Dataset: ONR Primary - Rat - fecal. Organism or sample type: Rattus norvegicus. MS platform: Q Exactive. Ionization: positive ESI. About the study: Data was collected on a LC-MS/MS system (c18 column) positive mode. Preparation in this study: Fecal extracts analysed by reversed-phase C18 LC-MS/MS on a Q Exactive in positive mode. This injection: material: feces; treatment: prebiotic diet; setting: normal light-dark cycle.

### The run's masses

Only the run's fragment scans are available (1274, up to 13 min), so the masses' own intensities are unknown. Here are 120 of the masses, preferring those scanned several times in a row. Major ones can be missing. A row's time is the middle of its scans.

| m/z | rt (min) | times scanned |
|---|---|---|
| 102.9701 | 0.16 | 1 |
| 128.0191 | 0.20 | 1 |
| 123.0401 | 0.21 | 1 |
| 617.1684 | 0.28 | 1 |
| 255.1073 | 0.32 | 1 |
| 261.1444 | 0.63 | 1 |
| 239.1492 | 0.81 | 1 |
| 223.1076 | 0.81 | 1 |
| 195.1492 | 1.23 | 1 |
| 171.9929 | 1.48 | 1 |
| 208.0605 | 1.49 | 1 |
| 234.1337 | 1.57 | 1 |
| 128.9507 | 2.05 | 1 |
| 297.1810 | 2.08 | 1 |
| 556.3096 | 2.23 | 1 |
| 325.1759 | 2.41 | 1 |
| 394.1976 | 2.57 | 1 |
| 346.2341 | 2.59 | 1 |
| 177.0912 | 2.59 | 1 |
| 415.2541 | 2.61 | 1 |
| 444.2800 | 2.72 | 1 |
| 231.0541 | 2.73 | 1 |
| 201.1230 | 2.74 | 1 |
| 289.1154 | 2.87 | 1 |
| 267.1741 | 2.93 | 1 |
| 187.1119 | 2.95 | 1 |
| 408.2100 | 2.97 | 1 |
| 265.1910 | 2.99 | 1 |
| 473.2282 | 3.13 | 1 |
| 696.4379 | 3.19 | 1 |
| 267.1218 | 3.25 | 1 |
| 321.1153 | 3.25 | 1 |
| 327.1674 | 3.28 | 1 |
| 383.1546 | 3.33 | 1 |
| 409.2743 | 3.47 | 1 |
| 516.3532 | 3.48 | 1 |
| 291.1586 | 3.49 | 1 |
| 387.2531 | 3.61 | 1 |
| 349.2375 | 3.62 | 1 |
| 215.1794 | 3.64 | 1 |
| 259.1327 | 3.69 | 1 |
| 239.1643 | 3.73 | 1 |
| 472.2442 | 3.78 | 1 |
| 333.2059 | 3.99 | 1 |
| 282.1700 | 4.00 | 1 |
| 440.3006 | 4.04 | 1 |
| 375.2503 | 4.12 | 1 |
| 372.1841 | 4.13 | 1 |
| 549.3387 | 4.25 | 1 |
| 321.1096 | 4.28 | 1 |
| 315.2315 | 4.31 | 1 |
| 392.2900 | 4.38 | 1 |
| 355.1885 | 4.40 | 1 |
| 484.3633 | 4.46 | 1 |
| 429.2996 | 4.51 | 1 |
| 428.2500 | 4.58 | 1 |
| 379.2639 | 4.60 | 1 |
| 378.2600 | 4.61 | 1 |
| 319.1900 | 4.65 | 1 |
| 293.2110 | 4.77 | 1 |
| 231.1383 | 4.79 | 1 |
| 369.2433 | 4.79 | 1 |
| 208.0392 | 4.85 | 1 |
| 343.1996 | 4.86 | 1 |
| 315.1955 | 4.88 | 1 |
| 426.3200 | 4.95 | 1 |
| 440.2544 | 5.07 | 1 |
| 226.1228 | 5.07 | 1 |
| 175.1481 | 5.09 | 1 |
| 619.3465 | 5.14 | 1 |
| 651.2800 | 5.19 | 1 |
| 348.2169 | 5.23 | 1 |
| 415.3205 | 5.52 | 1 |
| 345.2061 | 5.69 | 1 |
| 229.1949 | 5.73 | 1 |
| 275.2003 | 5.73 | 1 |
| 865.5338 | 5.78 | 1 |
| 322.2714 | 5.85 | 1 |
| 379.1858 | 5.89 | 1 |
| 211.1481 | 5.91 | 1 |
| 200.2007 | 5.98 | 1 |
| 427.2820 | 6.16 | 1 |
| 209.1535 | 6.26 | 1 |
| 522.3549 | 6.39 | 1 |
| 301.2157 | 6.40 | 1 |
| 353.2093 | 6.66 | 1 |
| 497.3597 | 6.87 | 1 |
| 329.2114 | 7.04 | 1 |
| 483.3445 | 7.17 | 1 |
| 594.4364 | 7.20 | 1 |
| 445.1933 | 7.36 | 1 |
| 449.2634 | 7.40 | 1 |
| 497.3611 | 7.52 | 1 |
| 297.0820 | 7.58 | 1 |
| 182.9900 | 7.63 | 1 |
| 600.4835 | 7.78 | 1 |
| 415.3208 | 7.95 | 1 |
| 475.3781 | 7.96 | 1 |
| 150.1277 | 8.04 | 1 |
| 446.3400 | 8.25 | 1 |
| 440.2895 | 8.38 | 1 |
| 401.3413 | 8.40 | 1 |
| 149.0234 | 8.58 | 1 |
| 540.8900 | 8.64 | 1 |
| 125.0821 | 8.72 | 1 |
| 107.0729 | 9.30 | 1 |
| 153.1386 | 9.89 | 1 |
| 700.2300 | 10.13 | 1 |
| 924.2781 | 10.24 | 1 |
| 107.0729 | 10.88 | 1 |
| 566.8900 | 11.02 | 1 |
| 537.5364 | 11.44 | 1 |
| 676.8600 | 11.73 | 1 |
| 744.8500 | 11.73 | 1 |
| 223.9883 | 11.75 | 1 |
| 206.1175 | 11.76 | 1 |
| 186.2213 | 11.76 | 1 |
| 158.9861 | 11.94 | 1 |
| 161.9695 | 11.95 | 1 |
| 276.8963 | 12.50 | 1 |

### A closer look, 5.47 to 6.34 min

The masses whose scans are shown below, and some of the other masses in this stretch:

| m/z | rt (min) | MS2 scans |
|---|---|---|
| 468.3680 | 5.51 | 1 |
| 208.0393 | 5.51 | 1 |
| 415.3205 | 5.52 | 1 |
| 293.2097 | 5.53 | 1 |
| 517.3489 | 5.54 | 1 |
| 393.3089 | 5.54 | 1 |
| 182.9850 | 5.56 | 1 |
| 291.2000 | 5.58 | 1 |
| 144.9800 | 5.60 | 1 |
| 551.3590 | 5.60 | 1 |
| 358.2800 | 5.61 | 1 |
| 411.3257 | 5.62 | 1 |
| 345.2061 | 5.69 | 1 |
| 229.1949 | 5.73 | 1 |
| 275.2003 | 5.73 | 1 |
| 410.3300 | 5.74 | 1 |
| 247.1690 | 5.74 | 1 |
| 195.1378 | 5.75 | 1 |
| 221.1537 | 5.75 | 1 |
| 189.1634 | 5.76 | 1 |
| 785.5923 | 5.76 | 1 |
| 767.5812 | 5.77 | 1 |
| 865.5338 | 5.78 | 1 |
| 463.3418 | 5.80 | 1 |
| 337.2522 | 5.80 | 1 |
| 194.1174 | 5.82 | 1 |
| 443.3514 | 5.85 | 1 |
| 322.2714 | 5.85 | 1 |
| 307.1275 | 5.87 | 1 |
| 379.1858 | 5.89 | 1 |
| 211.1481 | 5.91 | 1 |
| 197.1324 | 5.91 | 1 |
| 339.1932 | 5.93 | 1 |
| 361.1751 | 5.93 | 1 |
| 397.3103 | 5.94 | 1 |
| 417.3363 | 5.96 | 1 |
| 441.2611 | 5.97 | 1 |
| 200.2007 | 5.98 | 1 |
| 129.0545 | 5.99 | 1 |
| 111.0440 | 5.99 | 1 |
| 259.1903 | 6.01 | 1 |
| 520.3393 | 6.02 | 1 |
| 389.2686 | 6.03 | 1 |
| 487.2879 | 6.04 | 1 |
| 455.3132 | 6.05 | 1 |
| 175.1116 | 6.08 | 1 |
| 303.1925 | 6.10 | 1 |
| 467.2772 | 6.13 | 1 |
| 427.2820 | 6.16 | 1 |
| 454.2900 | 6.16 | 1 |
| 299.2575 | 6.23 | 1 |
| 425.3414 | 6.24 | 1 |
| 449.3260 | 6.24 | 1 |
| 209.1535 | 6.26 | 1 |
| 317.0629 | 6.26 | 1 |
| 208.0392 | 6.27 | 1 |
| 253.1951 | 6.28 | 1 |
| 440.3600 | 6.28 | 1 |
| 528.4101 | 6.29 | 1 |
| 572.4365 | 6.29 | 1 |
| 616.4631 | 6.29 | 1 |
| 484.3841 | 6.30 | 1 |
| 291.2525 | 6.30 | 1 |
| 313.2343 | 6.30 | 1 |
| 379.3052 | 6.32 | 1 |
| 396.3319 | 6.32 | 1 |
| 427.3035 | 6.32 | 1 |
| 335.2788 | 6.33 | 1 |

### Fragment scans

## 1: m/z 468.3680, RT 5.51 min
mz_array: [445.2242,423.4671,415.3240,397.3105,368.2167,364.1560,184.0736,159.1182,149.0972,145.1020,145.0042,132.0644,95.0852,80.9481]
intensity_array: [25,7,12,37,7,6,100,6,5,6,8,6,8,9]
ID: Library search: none. Formula: undetermined. By mass alone: 145.1020 C11H13+, 95.0852 C7H11+.

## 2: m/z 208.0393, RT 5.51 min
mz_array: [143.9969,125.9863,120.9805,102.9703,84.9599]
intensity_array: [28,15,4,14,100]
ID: Probably not a sample metabolite as such: calcium adduct ion, CaC7H10N3O2+. Estimated probability 0.80.

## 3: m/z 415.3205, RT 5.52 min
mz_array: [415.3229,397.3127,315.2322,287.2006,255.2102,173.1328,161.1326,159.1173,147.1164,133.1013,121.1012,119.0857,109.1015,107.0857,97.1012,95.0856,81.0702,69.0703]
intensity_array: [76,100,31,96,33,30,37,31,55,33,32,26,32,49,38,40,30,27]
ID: Ion formula C27H43O3+; adduct and structure open. Estimated probability 1.00. Likely class: Steroids and steroid derivatives.

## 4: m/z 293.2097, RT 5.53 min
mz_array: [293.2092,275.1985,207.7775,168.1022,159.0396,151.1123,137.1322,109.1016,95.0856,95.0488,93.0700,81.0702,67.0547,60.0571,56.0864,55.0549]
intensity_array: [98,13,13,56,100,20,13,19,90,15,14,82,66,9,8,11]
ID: Ion formula C18H29O3+; adduct and structure open. Estimated probability 0.97.

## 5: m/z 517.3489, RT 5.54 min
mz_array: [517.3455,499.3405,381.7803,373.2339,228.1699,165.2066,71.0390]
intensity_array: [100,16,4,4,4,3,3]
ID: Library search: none. Formula: undetermined. Mass differences fit H2O to 499.3405.

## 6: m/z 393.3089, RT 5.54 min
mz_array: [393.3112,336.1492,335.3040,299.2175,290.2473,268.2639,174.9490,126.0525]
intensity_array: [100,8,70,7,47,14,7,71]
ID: Likely Myristamidopropyl betaine, CCCCCCCCCCCCCC(=O)NCCC[N+](C)(C)CC(=O)[O-] or a close isomer (C21H42N2O3, [M+Na]+). Estimated probability 0.74. Likely class: Carboxylic acids and derivatives.

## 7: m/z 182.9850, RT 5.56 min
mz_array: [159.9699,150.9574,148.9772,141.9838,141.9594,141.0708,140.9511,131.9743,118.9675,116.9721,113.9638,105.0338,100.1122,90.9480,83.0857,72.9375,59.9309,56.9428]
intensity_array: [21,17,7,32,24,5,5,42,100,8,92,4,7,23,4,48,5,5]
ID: Likely inorganic or metal-containing ion. Estimated probability 0.80.

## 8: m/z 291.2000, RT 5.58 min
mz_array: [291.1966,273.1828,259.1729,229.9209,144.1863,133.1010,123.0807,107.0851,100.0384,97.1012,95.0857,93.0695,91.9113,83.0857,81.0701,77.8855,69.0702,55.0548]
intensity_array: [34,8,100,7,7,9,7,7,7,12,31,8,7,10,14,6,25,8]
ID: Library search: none. Formula: undetermined. By mass alone: 97.1012 C7H13+, 83.0857 C6H11+, 81.0701 C6H9+, 69.0702 C5H9+, 55.0548 C4H7+.

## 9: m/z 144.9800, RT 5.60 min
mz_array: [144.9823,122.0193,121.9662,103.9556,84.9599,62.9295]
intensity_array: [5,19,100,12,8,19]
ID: Likely inorganic or metal-containing ion. Estimated probability 0.80.

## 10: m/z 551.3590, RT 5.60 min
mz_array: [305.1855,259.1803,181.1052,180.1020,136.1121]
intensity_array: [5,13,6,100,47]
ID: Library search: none. Ranked ion formulas (unconfirmed): C32H47N4O4+ 0.19. By mass alone: 136.1121 C9H14N+.

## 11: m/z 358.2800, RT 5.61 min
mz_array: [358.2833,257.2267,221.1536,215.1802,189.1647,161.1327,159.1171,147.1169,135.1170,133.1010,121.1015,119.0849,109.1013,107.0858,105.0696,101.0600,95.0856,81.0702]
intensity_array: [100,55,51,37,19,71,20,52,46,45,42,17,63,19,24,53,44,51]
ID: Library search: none. Formula: undetermined. By mass alone: 147.1169 C11H15+, 135.1170 C10H15+, 109.1013 C8H13+, 101.0600 C5H9O2+, 81.0702 C6H9+.

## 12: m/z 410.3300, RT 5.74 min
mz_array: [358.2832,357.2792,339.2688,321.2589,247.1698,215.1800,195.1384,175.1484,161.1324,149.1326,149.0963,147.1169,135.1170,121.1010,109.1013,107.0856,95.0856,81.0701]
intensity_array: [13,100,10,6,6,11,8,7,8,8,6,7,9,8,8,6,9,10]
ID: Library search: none. Formula: undetermined. By mass alone: 161.1324 C12H17+, 135.1170 C10H15+, 109.1013 C8H13+, 95.0856 C7H11+, 81.0701 C6H9+.

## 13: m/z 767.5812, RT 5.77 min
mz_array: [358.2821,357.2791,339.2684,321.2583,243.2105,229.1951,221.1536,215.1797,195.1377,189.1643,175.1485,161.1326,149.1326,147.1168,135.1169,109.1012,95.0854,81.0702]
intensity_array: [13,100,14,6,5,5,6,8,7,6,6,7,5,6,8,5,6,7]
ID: Tentatively CC(CCC(=O)OC1CCC2(C)C(CCC3C2CC(O)C2(C)C(C(C)CCC(=O)O)CCC32)C1)C1CCC2C3CCC4CC(O)CCC4(C)C3CC(O)C12C or a related isomer (C48H78O7, [M+H]+). Estimated probability 0.51. Likely class: Steroids and steroid derivatives.

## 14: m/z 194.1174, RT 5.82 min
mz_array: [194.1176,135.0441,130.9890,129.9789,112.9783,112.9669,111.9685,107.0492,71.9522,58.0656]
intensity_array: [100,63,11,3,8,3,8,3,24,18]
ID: Ion C11H16NO2+, likely [M]+ of C11H16NO2; structure open. Estimated probability 0.81.
Possible structures for C11H16NO2 [M]+ (probability): (4-carboxyphenyl)methyl-trimethylazanium, C[N+](C)(C)Cc1ccc(C(=O)O)cc1, p=0.48 | (3-carboxyphenyl)methyl-trimethylazanium, C[N+](C)(C)Cc1cccc(C(=O)O)c1, p=0.03 | something else, p=0.49

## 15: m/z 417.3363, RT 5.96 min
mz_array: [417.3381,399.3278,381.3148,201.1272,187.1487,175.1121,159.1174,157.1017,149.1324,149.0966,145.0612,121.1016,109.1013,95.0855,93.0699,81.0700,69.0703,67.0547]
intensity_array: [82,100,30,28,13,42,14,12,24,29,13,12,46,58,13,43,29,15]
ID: Level 3: related to the [M+H-H2O]+ ion of cholestan-6-oxo-3,5-diol (LMST01010126), CC(C)CCCC(C)C1CCC2C3CC(=O)C4(O)CC(O)CCC4(C)C3CCC12C, with +O (+15.9949 Da). Ion formula C27H45O3+. Reads as an extra oxygen (hydroxylated or oxidized form). Treat the relationship as a lead only.

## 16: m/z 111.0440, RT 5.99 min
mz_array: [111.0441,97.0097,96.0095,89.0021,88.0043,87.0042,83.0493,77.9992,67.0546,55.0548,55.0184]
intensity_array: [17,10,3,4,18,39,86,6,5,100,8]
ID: Ion C6H7O2+, likely [M+H]+ of C6H6O2; structure open. Estimated probability 0.77.

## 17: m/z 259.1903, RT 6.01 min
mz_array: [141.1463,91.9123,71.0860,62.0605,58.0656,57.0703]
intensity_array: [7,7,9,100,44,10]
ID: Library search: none. Formula: undetermined. By mass alone: 71.0860 C5H11+, 58.0656 C3H8N+, 57.0703 C4H9+.

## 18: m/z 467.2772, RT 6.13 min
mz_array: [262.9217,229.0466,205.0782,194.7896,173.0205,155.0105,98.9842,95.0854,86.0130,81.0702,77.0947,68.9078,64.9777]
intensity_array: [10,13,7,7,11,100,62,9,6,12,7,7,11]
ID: Ion C22H44O8P+, likely [M+H]+ of C22H43O8P; structure open. Estimated probability 0.90. Likely class: Glycerophospholipids.

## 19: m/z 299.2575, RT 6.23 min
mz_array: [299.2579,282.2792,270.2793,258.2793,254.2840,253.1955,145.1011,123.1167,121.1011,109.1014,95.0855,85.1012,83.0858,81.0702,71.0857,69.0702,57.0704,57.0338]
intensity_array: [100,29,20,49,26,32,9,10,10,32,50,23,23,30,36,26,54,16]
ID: Tentatively the lipid MG 15:0 (C18H36O4, [M+H-H2O]+). Estimated probability 0.55.

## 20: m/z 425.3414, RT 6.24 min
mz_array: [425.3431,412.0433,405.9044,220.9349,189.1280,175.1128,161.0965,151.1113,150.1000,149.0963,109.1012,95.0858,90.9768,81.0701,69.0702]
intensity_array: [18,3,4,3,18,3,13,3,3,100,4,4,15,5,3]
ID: Ion C29H45O2+, likely [M+H]+ of C29H44O2; structure open. Estimated probability 0.87. Likely class: Prenol lipids.
Possible structures for C29H44O2 [M+H]+ (probability): alpha-Tocotrienol, CC(C)=CCCC(C)=CCCC(C)=CCCC1(C)CCc2c(C)c(O)c(C)c(C)c2O1, p=0.50 | CC(=CCCC(C)=CCCC(C)=CCCC1(C)CCc2c(C)cc(C)c(C)c2O1)CO (in silico), p=0.04 | something else, p=0.46

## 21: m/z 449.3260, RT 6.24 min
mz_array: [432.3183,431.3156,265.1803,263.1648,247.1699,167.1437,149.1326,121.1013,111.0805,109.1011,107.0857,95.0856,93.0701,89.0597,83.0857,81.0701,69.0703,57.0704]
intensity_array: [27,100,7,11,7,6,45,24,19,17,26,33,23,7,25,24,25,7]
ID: Ion formula C27H45O5+; adduct and structure open. Estimated probability 0.94.

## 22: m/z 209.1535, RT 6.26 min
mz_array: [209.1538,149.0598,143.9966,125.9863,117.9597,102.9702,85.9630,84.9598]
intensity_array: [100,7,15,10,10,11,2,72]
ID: Ion formula C13H21O2+; adduct and structure open. This scan alone may not settle the call. Some main peaks are unassigned, so the spectrum may be mixed.

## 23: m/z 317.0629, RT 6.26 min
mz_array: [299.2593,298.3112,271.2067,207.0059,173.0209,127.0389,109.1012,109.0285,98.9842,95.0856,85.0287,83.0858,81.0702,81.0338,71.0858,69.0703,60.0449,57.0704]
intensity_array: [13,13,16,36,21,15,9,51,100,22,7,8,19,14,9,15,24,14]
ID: Ion C9H18O10P+, likely [M+H]+ of C9H17O10P; structure open. Estimated probability 0.80.

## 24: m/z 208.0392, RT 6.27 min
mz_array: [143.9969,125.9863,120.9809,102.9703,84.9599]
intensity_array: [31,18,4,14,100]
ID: Probably not a sample metabolite as such: calcium adduct ion, CaC7H10N3O2+. Estimated probability 0.80.

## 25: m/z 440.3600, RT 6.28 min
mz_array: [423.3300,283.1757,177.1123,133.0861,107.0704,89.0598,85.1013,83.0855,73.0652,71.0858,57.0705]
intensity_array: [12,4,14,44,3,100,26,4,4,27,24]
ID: Tentatively CCCCCCCCCCOCCOCCOCCOCCOCCOCCO or a related isomer (C22H46O7, [M+NH4]+). Estimated probability 0.63. Likely class: Organooxygen compounds.

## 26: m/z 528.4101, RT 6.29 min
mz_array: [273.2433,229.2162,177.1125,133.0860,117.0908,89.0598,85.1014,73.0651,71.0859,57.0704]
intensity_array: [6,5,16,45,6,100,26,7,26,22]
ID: Likely CCCCCCCCCCOCCOCCOCCOCCOCCOCCOCCOCCO or a close isomer (C26H54O9, [M+NH4]+). Estimated probability 0.71. Likely class: Organooxygen compounds.

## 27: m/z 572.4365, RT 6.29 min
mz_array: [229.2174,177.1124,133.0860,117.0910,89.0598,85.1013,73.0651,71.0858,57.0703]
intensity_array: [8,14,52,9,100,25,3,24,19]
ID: Tentatively CCCCCCCCCCOCCOCCOCCOCCOCCOCCOCCOCCOCCO or a related isomer (C28H58O10, [M+NH4]+). Estimated probability 0.53. Likely class: Organooxygen compounds.

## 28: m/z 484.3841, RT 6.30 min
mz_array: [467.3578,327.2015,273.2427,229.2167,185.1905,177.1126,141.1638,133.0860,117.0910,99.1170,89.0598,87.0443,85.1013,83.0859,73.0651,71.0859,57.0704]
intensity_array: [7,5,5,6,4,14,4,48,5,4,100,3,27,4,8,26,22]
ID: Tentatively CCCCCCCCCCOCCOCCOCCOCCOCCOCCOCCO or a related isomer (C24H50O8, [M+NH4]+). Estimated probability 0.68. Likely class: Organooxygen compounds.

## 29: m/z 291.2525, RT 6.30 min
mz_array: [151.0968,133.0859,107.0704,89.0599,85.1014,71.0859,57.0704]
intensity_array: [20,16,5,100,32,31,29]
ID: Tentatively 2-[2-(2-decoxyethoxy)ethoxy]ethanol, CCCCCCCCCCOCCOCCOCCO or a related isomer (C16H34O4, [M+H]+). Estimated probability 0.54. Likely class: Organooxygen compounds.

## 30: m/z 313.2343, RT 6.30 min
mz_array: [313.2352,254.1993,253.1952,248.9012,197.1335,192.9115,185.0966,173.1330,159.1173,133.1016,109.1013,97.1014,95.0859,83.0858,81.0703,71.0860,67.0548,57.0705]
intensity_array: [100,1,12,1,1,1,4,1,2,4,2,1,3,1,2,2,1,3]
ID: Appears at about the same time as scan 29, and the two masses fit one molecule, C16H34O4, as [M+H]+ there and [M+Na]+ here. That would make the ion C16H34NaO4+.

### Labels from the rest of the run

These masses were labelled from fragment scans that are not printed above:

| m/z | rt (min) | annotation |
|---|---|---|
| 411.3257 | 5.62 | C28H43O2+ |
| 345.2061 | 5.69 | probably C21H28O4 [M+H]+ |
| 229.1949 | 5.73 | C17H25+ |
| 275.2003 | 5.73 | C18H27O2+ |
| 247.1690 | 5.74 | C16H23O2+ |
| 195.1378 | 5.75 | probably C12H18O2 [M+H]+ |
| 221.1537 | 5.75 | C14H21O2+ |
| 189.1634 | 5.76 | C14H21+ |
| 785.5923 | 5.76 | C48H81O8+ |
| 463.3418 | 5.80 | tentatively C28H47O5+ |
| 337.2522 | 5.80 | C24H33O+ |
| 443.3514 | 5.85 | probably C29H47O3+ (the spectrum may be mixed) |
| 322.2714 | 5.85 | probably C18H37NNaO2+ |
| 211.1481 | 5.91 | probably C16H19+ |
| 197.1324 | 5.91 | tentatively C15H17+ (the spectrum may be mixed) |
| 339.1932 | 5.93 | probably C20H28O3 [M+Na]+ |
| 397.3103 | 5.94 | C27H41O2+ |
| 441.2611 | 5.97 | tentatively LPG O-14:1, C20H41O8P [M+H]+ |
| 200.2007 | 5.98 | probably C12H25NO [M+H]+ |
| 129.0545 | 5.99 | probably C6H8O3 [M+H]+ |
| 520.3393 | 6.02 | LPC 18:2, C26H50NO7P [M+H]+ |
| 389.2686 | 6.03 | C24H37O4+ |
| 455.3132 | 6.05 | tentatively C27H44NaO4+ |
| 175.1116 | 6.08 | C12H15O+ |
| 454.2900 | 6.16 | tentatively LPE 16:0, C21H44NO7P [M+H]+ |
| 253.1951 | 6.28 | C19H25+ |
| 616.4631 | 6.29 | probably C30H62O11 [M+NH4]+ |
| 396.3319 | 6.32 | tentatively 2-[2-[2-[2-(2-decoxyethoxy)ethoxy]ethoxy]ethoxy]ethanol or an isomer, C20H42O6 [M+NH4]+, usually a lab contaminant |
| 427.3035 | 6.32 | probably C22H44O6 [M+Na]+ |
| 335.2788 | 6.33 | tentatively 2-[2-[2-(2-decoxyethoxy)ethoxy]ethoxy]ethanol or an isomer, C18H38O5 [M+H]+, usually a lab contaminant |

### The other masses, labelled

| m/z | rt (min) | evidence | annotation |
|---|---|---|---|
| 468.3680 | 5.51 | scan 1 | unknown |
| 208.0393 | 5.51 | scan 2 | probably a calcium adduct ion |
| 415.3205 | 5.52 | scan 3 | C27H43O3+ |
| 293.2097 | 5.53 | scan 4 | C18H29O3+ |
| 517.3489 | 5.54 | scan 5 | unknown |
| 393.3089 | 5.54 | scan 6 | likely Myristamidopropyl betaine or an isomer, C21H42N2O3 [M+Na]+, usually a lab contaminant |
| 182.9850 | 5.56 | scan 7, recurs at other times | probably an inorganic or metal-containing ion (perhaps background, or a peak's tail) |
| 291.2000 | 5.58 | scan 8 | unknown |
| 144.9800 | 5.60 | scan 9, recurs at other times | probably an inorganic or metal-containing ion (perhaps background, or a peak's tail) |
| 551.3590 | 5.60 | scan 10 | unknown |
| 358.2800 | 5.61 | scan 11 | unknown |
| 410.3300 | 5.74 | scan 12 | unknown |
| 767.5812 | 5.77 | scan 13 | tentatively CC(CCC(=O)OC1CCC2(C)C(CCC3C2CC(O)C2(C)C(C(C)CCC(=O)O)CCC32)C1)C1CCC2C3CCC4CC(O)CCC4(C)C3CC(O)C12C or an isomer, C48H78O7 [M+H]+ |
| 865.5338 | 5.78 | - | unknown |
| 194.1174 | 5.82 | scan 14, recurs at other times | probably C11H16NO2 [M]+ (perhaps background, or a peak's tail) |
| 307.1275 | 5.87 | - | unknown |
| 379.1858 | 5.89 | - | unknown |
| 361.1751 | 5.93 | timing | probably [M+2Na-H]+ of the molecule that gives 339.1932 (C20H28O3) |
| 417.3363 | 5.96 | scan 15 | C27H45O3+ |
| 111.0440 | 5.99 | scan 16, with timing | probably [M+H-H2O]+ of the molecule that gives 129.0545 (C6H8O3) |
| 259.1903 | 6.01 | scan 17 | unknown |
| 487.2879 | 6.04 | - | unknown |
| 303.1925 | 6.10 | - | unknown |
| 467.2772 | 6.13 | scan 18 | probably C22H43O8P [M+H]+ |
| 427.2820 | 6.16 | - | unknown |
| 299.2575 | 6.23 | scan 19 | tentatively MG 15:0, C18H36O4 [M+H-H2O]+ |
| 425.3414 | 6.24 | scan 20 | probably C29H44O2 [M+H]+ |
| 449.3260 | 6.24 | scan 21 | C27H45O5+ |
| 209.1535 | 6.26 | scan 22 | probably C13H21O2+ (the spectrum may be mixed) |
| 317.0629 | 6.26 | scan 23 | probably C9H17O10P [M+H]+ |
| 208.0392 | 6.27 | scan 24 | probably a calcium adduct ion |
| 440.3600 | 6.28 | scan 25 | tentatively CCCCCCCCCCOCCOCCOCCOCCOCCOCCO or an isomer, C22H46O7 [M+NH4]+, usually a lab contaminant |
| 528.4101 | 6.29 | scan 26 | likely CCCCCCCCCCOCCOCCOCCOCCOCCOCCOCCOCCO or an isomer, C26H54O9 [M+NH4]+, usually a lab contaminant |
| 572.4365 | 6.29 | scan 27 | tentatively CCCCCCCCCCOCCOCCOCCOCCOCCOCCOCCOCCOCCO or an isomer, C28H58O10 [M+NH4]+, usually a lab contaminant |
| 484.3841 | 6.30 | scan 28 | tentatively CCCCCCCCCCOCCOCCOCCOCCOCCOCCOCCO or an isomer, C24H50O8 [M+NH4]+, usually a lab contaminant |
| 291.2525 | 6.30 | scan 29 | tentatively 2-[2-(2-decoxyethoxy)ethoxy]ethanol or an isomer, C16H34O4 [M+H]+, usually a lab contaminant |
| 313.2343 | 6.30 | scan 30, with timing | probably [M+Na]+ of the molecule that gives 291.2525 (tentatively 2-[2-(2-decoxyethoxy)ethoxy]ethanol or an isomer), usually a lab contaminant |
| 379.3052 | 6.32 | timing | probably [M+H]+ of the molecule that gives 396.3319 (C20H42O6), usually a lab contaminant |

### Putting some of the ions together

- At 5.93 min, 2 masses probably come from one molecule, C20H28O3: 339.1932 [M+Na]+ and 361.1751 [M+2Na-H]+.
- At 5.99 min, 2 masses probably come from one molecule, C6H8O3: 129.0545 [M+H]+ and 111.0440 [M+H-H2O]+.
- At 6.30 min, 2 masses probably come from one molecule, tentatively 2-[2-(2-decoxyethoxy)ethoxy]ethanol or an isomer (C16H34O4), usually a lab contaminant: 291.2525 [M+H]+ and 313.2343 [M+Na]+.
- At 6.32 min, 2 masses probably come from one molecule, tentatively 2-[2-[2-[2-(2-decoxyethoxy)ethoxy]ethoxy]ethoxy]ethanol or an isomer (C20H42O6), usually a lab contaminant: 396.3319 [M+NH4]+ and 379.3052 [M+H]+.